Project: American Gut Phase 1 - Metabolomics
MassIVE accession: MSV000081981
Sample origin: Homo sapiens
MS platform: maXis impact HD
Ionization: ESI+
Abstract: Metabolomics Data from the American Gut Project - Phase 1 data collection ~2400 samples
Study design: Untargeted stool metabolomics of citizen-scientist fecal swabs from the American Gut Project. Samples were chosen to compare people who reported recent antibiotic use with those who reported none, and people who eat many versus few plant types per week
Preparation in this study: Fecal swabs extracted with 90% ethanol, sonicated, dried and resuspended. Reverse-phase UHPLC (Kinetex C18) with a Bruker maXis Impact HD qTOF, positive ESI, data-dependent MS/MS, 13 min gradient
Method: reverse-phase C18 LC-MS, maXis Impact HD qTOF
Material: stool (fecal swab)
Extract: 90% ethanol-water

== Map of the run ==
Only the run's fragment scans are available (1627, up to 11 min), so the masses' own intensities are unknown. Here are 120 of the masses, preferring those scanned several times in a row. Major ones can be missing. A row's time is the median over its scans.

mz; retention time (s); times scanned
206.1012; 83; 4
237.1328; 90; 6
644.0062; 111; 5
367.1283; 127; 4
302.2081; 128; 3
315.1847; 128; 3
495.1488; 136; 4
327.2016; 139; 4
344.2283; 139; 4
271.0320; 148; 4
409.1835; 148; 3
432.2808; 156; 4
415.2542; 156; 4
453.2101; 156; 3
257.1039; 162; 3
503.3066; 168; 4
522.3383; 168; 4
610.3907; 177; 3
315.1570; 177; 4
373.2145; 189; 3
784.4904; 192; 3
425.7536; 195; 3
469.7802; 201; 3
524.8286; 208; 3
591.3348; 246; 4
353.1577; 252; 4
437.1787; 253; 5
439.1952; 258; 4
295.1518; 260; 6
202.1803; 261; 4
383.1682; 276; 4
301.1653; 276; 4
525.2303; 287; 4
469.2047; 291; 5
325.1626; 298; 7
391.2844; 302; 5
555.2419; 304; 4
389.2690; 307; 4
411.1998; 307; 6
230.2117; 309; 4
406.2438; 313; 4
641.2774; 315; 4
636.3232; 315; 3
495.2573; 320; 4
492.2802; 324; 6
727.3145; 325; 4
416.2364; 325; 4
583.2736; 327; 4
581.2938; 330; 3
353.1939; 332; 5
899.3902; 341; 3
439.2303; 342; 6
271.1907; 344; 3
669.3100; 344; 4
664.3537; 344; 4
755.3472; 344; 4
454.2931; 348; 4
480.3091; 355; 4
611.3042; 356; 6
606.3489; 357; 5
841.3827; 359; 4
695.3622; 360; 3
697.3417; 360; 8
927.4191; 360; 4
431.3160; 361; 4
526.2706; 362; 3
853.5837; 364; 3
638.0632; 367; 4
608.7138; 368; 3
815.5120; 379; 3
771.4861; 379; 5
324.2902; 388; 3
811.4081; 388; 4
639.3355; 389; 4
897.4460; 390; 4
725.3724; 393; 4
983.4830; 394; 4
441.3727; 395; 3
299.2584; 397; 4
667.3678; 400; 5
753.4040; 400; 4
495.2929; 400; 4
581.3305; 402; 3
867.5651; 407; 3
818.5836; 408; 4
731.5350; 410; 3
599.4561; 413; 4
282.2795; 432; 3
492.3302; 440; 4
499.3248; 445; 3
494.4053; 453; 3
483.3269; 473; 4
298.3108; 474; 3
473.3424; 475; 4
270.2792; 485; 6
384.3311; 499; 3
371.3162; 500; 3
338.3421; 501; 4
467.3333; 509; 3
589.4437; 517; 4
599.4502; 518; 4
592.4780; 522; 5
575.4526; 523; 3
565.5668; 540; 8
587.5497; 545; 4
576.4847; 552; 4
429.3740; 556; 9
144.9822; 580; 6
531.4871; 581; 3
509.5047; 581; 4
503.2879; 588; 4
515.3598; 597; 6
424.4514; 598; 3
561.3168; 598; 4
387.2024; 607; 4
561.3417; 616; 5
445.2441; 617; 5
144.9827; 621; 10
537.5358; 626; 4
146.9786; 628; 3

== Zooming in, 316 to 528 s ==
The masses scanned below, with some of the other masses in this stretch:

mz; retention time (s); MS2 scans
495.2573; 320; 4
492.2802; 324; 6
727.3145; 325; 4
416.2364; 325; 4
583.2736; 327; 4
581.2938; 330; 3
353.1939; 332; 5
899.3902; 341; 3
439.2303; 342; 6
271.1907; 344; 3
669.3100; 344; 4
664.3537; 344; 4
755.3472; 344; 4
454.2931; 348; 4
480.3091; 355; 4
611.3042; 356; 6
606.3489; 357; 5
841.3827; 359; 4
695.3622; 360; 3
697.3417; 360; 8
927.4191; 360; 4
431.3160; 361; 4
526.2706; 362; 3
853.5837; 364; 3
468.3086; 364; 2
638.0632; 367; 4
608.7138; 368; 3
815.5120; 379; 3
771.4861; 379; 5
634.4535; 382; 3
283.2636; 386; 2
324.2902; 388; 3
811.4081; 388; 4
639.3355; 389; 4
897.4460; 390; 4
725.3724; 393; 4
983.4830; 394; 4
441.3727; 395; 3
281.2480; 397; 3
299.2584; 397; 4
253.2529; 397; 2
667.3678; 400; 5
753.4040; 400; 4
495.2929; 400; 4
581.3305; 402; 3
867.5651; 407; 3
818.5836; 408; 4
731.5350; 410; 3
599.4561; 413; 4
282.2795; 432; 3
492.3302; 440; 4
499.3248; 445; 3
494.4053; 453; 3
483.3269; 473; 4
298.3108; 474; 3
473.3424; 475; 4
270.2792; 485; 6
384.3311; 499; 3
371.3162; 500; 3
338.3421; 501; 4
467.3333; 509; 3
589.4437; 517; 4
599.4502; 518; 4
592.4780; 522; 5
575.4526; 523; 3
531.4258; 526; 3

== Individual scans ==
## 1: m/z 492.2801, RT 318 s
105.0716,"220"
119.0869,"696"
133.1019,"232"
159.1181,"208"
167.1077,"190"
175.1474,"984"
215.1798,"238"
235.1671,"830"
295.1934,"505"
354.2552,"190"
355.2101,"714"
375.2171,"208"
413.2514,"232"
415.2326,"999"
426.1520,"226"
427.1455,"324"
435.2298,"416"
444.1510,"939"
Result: Best ion formula, uncertain: C23H42NO10+.

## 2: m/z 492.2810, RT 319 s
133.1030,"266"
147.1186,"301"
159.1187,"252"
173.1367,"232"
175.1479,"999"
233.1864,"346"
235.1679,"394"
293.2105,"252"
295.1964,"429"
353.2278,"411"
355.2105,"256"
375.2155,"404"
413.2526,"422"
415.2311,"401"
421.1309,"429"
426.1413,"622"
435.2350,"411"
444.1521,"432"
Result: Ion formula C23H42NO10+; adduct and structure open. This scan alone may not settle the call. Much of the strong signal is not assigned to this ion.

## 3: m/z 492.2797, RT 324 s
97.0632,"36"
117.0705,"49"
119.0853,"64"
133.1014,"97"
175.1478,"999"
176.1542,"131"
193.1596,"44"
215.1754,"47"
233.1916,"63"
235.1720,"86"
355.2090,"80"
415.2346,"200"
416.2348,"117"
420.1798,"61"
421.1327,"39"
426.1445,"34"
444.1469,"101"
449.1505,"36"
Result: Ion C23H42NO10+, likely [M+NH4]+ of C23H38O10; structure open. This scan alone may not settle the call. Estimated probability 0.87.
Peak formulas, by exact mass:
  117.0705: C9H9+
  119.0853: C9H11+
  175.1478: C13H19+
  355.2090: C19H31O6+

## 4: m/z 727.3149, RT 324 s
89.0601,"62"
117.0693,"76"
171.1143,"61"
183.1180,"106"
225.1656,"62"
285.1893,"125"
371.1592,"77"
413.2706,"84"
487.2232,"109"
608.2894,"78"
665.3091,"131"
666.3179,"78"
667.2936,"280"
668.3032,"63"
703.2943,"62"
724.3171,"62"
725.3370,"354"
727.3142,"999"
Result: Best ion formula, uncertain: C33H52NaO16+. This scan alone may not settle the call.

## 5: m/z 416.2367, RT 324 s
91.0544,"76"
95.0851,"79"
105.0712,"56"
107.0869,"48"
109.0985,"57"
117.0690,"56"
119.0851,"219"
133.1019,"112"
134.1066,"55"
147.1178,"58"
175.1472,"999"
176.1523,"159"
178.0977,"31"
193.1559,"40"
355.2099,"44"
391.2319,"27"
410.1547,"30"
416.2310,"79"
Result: [M+H]+ of C23H33N3O2S; best candidate, uncertain: Cc1cc(C(C)(C)C)cc(C)c1CN1CCN(c2ccc(S(N)(=O)=O)cc2)CC1. Estimated probability 0.51.
Candidates for C23H33N3O2S [M+H]+, with the chance of each:
  Cc1cc(C(C)(C)C)cc(C)c1CN1CCN(c2ccc(S(N)(=O)=O)cc2)CC1, p=0.51
  something else, p=0.49
Peak formulas, by exact mass:
  91.0544: C7H7+
  95.0851: C7H11+
  117.0690: C9H9+
  119.0851: C9H11+
  175.1472: C13H19+
  416.2310: precursor

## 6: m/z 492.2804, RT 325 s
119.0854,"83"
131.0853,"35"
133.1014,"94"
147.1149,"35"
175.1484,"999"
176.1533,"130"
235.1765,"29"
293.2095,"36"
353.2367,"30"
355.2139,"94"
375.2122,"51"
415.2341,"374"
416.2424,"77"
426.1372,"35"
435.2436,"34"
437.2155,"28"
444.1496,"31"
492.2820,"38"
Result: Ion C23H42NO10+, likely [M+NH4]+ of C23H38O10; structure open. Estimated probability 0.84. Class: Carboxylic acids and derivatives.
Candidates for C23H38O10 [M+NH4]+, with the chance of each:
  (4,6,7,9-tetraacetyloxy-5-propyldecan-2-yl) acetate, CCCC(C(CC(C)OC(C)=O)OC(C)=O)C(OC(C)=O)C(CC(C)OC(C)=O)OC(C)=O, p=0.09
  CCCC(CC(CC(CC(CC(C)OC(C)=O)OC(C)=O)OC(C)=O)OC(C)=O)OC(C)=O (in silico), p=0.05
  something else, p=0.86
Peak formulas, by exact mass:
  119.0854: C9H11+
  175.1484: C13H19+
  415.2341: C21H35O8+
  492.2820: precursor

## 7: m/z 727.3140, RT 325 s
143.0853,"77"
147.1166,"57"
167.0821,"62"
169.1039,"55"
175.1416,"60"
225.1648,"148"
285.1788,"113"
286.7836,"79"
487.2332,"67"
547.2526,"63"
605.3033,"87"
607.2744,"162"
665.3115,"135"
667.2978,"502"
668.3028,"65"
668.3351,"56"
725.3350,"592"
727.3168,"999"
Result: Best ion formula, uncertain: C33H52NaO16+. This scan alone may not settle the call.

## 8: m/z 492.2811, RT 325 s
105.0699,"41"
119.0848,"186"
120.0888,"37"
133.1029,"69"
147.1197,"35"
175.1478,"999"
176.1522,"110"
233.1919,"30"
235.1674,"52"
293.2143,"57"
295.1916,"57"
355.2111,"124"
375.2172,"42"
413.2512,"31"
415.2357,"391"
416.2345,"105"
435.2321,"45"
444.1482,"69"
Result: Ion C23H42NO10+, likely [M+NH4]+ of C23H38O10; structure open. Estimated probability 0.85. Class: Carboxylic acids and derivatives.
Candidates for C23H38O10 [M+NH4]+, with the chance of each:
  (4,6,7,9-tetraacetyloxy-5-propyldecan-2-yl) acetate, CCCC(C(CC(C)OC(C)=O)OC(C)=O)C(OC(C)=O)C(CC(C)OC(C)=O)OC(C)=O, p=0.09
  CCCC(CC(CC(CC(CC(C)OC(C)=O)OC(C)=O)OC(C)=O)OC(C)=O)OC(C)=O (in silico), p=0.05
  something else, p=0.86
Peak formulas, by exact mass:
  105.0699: C8H9+
  119.0848: C9H11+
  175.1478: C13H19+
  235.1674: C15H23O2+
  355.2111: C19H31O6+
  375.2172: C22H31O5+

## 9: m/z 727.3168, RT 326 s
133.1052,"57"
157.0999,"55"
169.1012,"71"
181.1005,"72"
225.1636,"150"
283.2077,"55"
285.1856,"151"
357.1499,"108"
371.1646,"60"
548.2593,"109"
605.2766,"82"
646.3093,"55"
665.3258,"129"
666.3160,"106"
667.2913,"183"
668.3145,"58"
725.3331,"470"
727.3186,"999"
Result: Best ion formula, uncertain: C33H52NaO16+. This scan alone may not settle the call. Estimated probability 0.71.
Peak formulas, by exact mass:
  157.0999: C12H13+
  169.1012: C13H13+
  181.1005: C14H13+
  225.1636: C17H21+
  285.1856: C19H25O2+
  548.2593: C27H41NaO10+•
  667.2913: C31H48NaO14+
  727.3186: precursor

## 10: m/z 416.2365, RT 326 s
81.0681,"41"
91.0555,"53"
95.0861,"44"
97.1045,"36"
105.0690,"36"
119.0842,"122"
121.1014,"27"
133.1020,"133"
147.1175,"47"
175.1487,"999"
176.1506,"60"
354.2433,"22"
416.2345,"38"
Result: [M+H]+ of C23H33N3O2S; best candidate, uncertain: Cc1cc(C(C)(C)C)cc(C)c1CN1CCN(c2ccc(S(N)(=O)=O)cc2)CC1. Estimated probability 0.52.
Candidates for C23H33N3O2S [M+H]+, with the chance of each:
  Cc1cc(C(C)(C)C)cc(C)c1CN1CCN(c2ccc(S(N)(=O)=O)cc2)CC1, p=0.52
  something else, p=0.48
Peak formulas, by exact mass:
  95.0861: C7H11+
  147.1175: C11H15+
  175.1487: C13H19+
  416.2345: precursor

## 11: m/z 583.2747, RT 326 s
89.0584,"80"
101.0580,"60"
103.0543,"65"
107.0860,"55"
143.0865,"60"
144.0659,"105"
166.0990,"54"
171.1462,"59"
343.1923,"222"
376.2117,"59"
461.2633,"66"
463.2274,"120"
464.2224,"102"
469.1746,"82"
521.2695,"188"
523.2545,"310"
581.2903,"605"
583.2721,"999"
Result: Best ion formula, uncertain: C27H44NaO12+. This scan alone may not settle the call.

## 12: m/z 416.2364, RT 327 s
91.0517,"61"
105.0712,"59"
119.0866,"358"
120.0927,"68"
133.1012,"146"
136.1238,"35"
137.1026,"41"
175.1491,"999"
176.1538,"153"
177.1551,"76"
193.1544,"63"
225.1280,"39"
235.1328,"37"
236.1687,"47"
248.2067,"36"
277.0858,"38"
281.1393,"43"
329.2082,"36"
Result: Best ion formula, uncertain: C23H34N3O2S+. This scan alone may not settle the call.

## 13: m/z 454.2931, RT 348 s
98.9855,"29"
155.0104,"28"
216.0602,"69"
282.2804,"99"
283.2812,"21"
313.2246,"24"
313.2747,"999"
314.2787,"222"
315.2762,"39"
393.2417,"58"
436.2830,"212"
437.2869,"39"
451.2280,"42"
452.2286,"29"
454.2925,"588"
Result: Fragments are those of a lysophosphatidylethanolamine. Mass fits LPE 16:0, C21H44NO7P, as [M+H]+. The spectrum gives chain length, not branching or attachment site.
Peak formulas, by exact mass:
  313.2747: C19H37O3+
  393.2417: C19H38O6P+
  436.2830: C21H43NO6P+
  454.2925: precursor

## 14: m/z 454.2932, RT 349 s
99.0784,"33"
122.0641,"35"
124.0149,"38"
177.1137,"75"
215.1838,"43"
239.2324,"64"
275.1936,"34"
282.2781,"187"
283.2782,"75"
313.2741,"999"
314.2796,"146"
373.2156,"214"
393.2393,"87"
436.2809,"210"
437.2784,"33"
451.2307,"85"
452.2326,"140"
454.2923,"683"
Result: lysophosphatidylethanolamine; LPE 16:0; C21H44NO7P; [M+H]+.
Peak formulas, by exact mass:
  282.2781: C18H36NO+
  313.2741: C19H37O3+
  393.2393: C19H38O6P+
  436.2809: C21H43NO6P+
  454.2923: precursor

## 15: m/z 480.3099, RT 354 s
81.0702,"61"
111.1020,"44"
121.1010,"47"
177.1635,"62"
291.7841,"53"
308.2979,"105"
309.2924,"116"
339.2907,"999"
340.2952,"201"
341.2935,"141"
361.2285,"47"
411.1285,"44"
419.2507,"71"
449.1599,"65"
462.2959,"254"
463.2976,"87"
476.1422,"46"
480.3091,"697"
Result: LPE 18:1, C23H46NO7P, [M+H]+; lysophosphatidylethanolamine by its class-specific fragments. The chain is known only by its carbons and double bonds.
Peak formulas, by exact mass:
  81.0702: C6H9+
  121.1010: C9H13+
  177.1635: C13H21+
  339.2907: C21H39O3+
  462.2959: C23H45NO6P+
  480.3091: precursor

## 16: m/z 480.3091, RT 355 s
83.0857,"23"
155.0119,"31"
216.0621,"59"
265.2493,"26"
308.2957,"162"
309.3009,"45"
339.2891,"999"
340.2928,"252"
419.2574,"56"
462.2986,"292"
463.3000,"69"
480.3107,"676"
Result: [M+H]+ of LPE 18:1, C23H46NO7P (rule-based lipid annotation).
Peak formulas, by exact mass:
  216.0621: C5H15NO6P+
  308.2957: C20H38NO+
  339.2891: C21H39O3+
  419.2574: C21H40O6P+
  462.2986: C23H45NO6P+
  480.3107: precursor

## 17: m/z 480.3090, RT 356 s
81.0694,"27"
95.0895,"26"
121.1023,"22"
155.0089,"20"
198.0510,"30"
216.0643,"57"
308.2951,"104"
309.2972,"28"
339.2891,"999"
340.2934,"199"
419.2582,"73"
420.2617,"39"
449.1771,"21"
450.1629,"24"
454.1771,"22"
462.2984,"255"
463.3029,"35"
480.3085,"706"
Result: lysophosphatidylethanolamine; LPE 18:1; C23H46NO7P; [M+H]+. The chain is known only by its carbons and double bonds.
Peak formulas, by exact mass:
  308.2951: C20H38NO+
  339.2891: C21H39O3+
  462.2984: C23H45NO6P+
  480.3085: precursor

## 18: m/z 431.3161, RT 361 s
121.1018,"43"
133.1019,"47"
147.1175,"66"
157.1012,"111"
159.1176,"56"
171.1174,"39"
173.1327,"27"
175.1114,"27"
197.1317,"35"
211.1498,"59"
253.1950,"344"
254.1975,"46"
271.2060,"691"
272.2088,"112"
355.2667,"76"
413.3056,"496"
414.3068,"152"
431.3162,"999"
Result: Ion C27H43O4+, likely [M+H]+ of C27H42O4; structure open. Estimated probability 0.98. Class: Steroids and steroid derivatives.
Peak formulas, by exact mass:
  121.1018: C9H13+
  147.1175: C11H15+
  157.1012: C12H13+
  171.1174: C13H15+
  197.1317: C15H17+
  253.1950: C19H25+
  271.2060: C19H27O+
  413.3056: C27H41O3+

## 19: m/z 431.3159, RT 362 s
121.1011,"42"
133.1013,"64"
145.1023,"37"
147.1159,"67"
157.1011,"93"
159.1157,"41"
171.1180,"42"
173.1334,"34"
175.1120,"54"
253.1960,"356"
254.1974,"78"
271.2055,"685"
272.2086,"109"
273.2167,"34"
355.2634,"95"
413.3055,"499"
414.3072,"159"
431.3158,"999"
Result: Ion formula C27H43O4+; adduct and structure open. Estimated probability 1.00. Class: Steroids and steroid derivatives.
Peak formulas, by exact mass:
  121.1011: C9H13+
  147.1159: C11H15+
  157.1011: C12H13+
  159.1157: C12H15+
  175.1120: C12H15O+
  253.1960: C19H25+
  271.2055: C19H27O+
  355.2634: C24H35O2+
  413.3055: C27H41O3+
  431.3158: precursor

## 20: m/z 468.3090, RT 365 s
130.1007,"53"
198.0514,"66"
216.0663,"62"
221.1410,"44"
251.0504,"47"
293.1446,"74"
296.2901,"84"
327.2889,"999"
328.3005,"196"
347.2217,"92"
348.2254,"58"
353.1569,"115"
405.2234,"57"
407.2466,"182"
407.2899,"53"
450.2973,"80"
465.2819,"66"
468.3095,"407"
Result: lysophosphatidylethanolamine; LPE 17:0; C22H46NO7P; [M+H]+.
Peak formulas, by exact mass:
  198.0514: C5H13NO5P+
  327.2889: C20H39O3+
  407.2899: C21H44O5P+
  450.2973: C22H45NO6P+
  468.3095: precursor

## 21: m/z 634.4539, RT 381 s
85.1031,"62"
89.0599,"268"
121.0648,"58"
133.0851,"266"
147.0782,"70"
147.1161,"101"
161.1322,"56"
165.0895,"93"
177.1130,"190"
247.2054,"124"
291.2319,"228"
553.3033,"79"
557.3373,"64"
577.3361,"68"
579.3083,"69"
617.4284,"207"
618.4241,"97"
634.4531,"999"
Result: Nonoxynol-9, CCCCCCCCCc1ccc(OCCOCCOCCOCCOCCOCCOCCOCCOCCO)cc1 or a close isomer (C33H60O10, [M+NH4]+). Estimated probability 0.93.
Candidates for C33H60O10 [M+NH4]+, with the chance of each:
  Nonoxynol-9, CCCCCCCCCc1ccc(OCCOCCOCCOCCOCCOCCOCCOCCOCCO)cc1, p=0.43
  CCCCCCC(C)(C)c1ccc(OCCOCCOCCOCCOCCOCCOCCOCCOCCO)cc1, p=0.08
  CCC(C)CC(C)(CC)c1ccc(OCCOCCOCCOCCOCCOCCOCCOCCOCCO)cc1, p=0.04
  something else, p=0.45
Peak formulas, by exact mass:
  89.0599: C4H9O2+
  121.0648: C8H9O+
  147.1161: C11H15+
  161.1322: C12H17+
  247.2054: C17H27O+
  291.2319: C19H31O2+
  617.4284: C33H61O10+
  634.4531: precursor

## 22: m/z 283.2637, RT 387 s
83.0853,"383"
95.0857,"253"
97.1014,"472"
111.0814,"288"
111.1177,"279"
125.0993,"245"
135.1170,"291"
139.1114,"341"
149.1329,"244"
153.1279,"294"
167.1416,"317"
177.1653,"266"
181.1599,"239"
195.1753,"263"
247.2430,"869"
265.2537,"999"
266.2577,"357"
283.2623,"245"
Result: Ion formula C18H35O2+; adduct and structure open. Estimated probability 1.00.
Peak formulas, by exact mass:
  83.0853: C6H11+
  95.0857: C7H11+
  97.1014: C7H13+
  135.1170: C10H15+
  139.1114: C9H15O+
  149.1329: C11H17+
  153.1279: C10H17O+
  247.2430: C18H31+
  265.2537: C18H33O+
  283.2623: precursor

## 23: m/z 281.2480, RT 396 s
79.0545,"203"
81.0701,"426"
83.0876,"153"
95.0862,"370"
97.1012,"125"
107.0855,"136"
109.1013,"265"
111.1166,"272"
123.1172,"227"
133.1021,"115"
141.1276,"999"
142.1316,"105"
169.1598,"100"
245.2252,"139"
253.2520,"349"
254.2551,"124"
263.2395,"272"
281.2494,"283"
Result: Ion formula C18H33O2+; adduct and structure open. Estimated probability 1.00.
Peak formulas, by exact mass:
  79.0545: C6H7+
  81.0701: C6H9+
  95.0862: C7H11+
  97.1012: C7H13+
  107.0855: C8H11+
  109.1013: C8H13+
  111.1166: C8H15+
  123.1172: C9H15+
  141.1276: C9H17O+
  245.2252: C18H29+
  253.2520: C17H33O+
  281.2494: precursor

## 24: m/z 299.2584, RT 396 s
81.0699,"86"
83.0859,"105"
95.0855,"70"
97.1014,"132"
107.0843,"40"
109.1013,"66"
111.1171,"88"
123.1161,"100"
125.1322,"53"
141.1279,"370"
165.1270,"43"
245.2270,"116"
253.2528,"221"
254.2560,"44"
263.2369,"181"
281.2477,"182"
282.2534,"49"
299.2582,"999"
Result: Ion formula C18H35O3+; adduct and structure open. Estimated probability 1.00. Class: Fatty Acyls.
Peak formulas, by exact mass:
  81.0699: C6H9+
  83.0859: C6H11+
  95.0855: C7H11+
  97.1014: C7H13+
  107.0843: C8H11+
  109.1013: C8H13+
  111.1171: C8H15+
  123.1161: C9H15+
  125.1322: C9H17+
  141.1279: C9H17O+
  245.2270: C18H29+
  253.2528: C17H33O+
  263.2369: C18H31O+
  281.2477: C18H33O2+
  299.2582: precursor

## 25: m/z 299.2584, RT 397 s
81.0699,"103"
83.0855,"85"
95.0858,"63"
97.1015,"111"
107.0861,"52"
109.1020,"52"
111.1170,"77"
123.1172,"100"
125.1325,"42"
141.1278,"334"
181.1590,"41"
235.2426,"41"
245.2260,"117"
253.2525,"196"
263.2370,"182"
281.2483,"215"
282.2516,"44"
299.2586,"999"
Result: Ion C18H35O3+, likely [M+H]+ of C18H34O3; structure open. Estimated probability 0.89. Class: Fatty Acyls.
Candidates for C18H34O3 [M+H]+, with the chance of each:
  10-Oxooctadecanoic acid, CCCCCCCCC(=O)CCCCCCCCC(=O)O, p=0.26
  FA 18:1+1O, CCCCCCCCC1OC1CCCCCCCC(=O)O, p=0.05
  something else, p=0.69
Peak formulas, by exact mass:
  81.0699: C6H9+
  83.0855: C6H11+
  95.0858: C7H11+
  97.1015: C7H13+
  107.0861: C8H11+
  111.1170: C8H15+
  123.1172: C9H15+
  125.1325: C9H17+
  141.1278: C9H17O+
  181.1590: C12H21O+
  235.2426: C17H31+
  245.2260: C18H29+
  253.2525: C17H33O+
  263.2370: C18H31O+
  281.2483: C18H33O2+
  299.2586: precursor

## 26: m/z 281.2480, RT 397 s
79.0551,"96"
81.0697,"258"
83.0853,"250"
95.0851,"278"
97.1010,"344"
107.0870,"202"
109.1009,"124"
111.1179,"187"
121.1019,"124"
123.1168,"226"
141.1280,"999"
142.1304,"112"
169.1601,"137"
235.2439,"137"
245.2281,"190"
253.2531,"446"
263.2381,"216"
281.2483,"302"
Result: Appears at about the same time as scan 25, and the two masses fit one molecule, C18H34O3, as [M+H]+ there and [M+H-H2O]+ here. So this ion is probably C18H33O2+.
Peak formulas, by exact mass:
  81.0697: C6H9+
  83.0853: C6H11+
  95.0851: C7H11+
  97.1010: C7H13+
  109.1009: C8H13+
  121.1019: C9H13+
  123.1168: C9H15+
  141.1280: C9H17O+
  253.2531: C17H33O+
  281.2483: precursor

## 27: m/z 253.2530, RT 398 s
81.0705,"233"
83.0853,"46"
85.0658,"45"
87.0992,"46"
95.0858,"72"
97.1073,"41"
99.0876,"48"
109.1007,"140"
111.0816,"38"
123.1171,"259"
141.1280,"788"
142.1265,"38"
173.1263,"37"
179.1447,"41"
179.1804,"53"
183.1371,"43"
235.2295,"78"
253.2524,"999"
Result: Ion formula C17H33O+; adduct and structure open. Estimated probability 1.00.
Peak formulas, by exact mass:
  81.0705: C6H9+
  83.0853: C6H11+
  95.0858: C7H11+
  109.1007: C8H13+
  123.1171: C9H15+
  141.1280: C9H17O+
  253.2524: precursor

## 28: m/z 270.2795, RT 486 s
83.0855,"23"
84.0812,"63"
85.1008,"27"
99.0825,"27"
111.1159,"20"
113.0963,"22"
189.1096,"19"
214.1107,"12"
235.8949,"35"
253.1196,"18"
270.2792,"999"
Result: Ion formula C17H36NO+; adduct and structure open. Estimated probability 0.95.
Peak formulas, by exact mass:
  83.0855: C6H11+
  84.0812: C5H10N+
  85.1008: C6H13+
  111.1159: C8H15+
  113.0963: C7H13O+
  270.2792: precursor

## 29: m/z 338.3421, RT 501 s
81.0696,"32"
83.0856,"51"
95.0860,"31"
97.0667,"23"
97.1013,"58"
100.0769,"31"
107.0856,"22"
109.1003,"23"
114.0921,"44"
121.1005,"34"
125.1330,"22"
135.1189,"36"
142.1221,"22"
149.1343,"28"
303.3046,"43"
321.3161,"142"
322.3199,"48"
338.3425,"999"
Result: Ion C22H44NO+, likely [M+H]+ of C22H43NO; structure open. Estimated probability 0.97. Class: Fatty Acyls.
Peak formulas, by exact mass:
  81.0696: C6H9+
  83.0856: C6H11+
  95.0860: C7H11+
  97.1013: C7H13+
  107.0856: C8H11+
  109.1003: C8H13+
  114.0921: C6H12NO+
  121.1005: C9H13+
  125.1330: C9H17+
  142.1221: C8H16NO+
  303.3046: C22H39+
  321.3161: C22H41O+
  338.3425: precursor

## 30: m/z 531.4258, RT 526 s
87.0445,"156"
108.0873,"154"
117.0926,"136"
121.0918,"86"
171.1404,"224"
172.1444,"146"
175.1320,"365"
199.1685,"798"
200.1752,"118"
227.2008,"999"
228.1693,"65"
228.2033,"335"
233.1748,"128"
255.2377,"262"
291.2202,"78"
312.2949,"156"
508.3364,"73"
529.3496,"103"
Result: Ion formula C30H59O7+; adduct and structure open. Estimated probability 0.95.
Peak formulas, by exact mass:
  87.0445: C4H7O2+
  175.1320: C9H19O3+
  199.1685: C12H23O2+
  227.2008: C14H27O2+
  233.1748: C12H25O4+

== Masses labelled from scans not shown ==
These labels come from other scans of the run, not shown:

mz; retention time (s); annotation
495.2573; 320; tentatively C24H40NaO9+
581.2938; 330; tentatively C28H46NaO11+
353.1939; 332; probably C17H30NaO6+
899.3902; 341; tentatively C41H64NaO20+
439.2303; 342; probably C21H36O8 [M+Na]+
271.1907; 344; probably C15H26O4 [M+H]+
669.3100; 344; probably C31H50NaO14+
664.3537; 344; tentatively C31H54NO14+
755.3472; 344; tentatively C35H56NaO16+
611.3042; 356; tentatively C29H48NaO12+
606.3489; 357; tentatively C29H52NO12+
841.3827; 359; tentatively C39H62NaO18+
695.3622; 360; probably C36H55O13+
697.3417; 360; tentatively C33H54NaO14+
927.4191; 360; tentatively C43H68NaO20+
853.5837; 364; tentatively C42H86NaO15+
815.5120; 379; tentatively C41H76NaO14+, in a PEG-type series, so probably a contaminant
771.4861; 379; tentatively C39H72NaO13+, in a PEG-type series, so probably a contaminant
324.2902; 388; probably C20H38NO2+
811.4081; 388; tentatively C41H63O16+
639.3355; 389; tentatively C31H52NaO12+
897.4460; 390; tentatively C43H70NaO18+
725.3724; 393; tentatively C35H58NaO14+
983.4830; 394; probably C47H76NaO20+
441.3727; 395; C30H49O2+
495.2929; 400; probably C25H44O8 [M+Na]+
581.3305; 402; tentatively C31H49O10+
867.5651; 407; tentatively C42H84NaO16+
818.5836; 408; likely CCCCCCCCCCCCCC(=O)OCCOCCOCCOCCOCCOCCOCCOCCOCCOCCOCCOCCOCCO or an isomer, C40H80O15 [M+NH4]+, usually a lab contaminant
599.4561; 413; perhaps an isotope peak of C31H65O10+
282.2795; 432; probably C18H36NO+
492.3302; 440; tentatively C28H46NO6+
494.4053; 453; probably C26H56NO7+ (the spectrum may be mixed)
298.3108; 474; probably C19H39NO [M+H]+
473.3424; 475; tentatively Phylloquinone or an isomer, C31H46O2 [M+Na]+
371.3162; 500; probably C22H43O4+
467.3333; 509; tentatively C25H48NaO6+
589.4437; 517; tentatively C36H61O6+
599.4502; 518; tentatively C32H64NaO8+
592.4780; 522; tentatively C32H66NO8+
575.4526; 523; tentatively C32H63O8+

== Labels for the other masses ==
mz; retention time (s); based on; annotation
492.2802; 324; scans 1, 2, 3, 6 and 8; probably C23H38O10 [M+NH4]+
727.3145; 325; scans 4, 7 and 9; tentatively C33H52NaO16+
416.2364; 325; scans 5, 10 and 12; tentatively Cc1cc(C(C)(C)C)cc(C)c1CN1CCN(c2ccc(S(N)(=O)=O)cc2)CC1, C23H33N3O2S [M+H]+
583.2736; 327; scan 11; tentatively C27H44NaO12+
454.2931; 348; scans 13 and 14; LPE 16:0, C21H44NO7P [M+H]+
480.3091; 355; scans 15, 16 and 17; LPE 18:1, C23H46NO7P [M+H]+
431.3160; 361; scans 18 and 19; probably C27H42O4 [M+H]+
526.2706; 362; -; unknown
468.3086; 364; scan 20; LPE 17:0, C22H46NO7P [M+H]+
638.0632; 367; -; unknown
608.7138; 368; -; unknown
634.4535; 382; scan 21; Nonoxynol-9 or an isomer, C33H60O10 [M+NH4]+, usually a lab contaminant
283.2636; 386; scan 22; C18H35O2+
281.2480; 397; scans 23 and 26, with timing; probably [M+H-H2O]+ of the molecule that gives 299.2584 (C18H34O3)
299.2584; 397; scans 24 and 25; probably C18H34O3 [M+H]+
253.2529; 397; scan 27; C17H33O+
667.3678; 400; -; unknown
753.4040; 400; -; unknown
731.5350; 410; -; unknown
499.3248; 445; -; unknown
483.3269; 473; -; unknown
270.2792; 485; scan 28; C17H36NO+
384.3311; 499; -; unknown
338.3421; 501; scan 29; probably C22H43NO [M+H]+
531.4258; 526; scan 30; C30H59O7+

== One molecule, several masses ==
- At 397 s, 2 masses probably come from one molecule, C18H34O3: 299.2584 [M+H]+ and 281.2480 [M+H-H2O]+.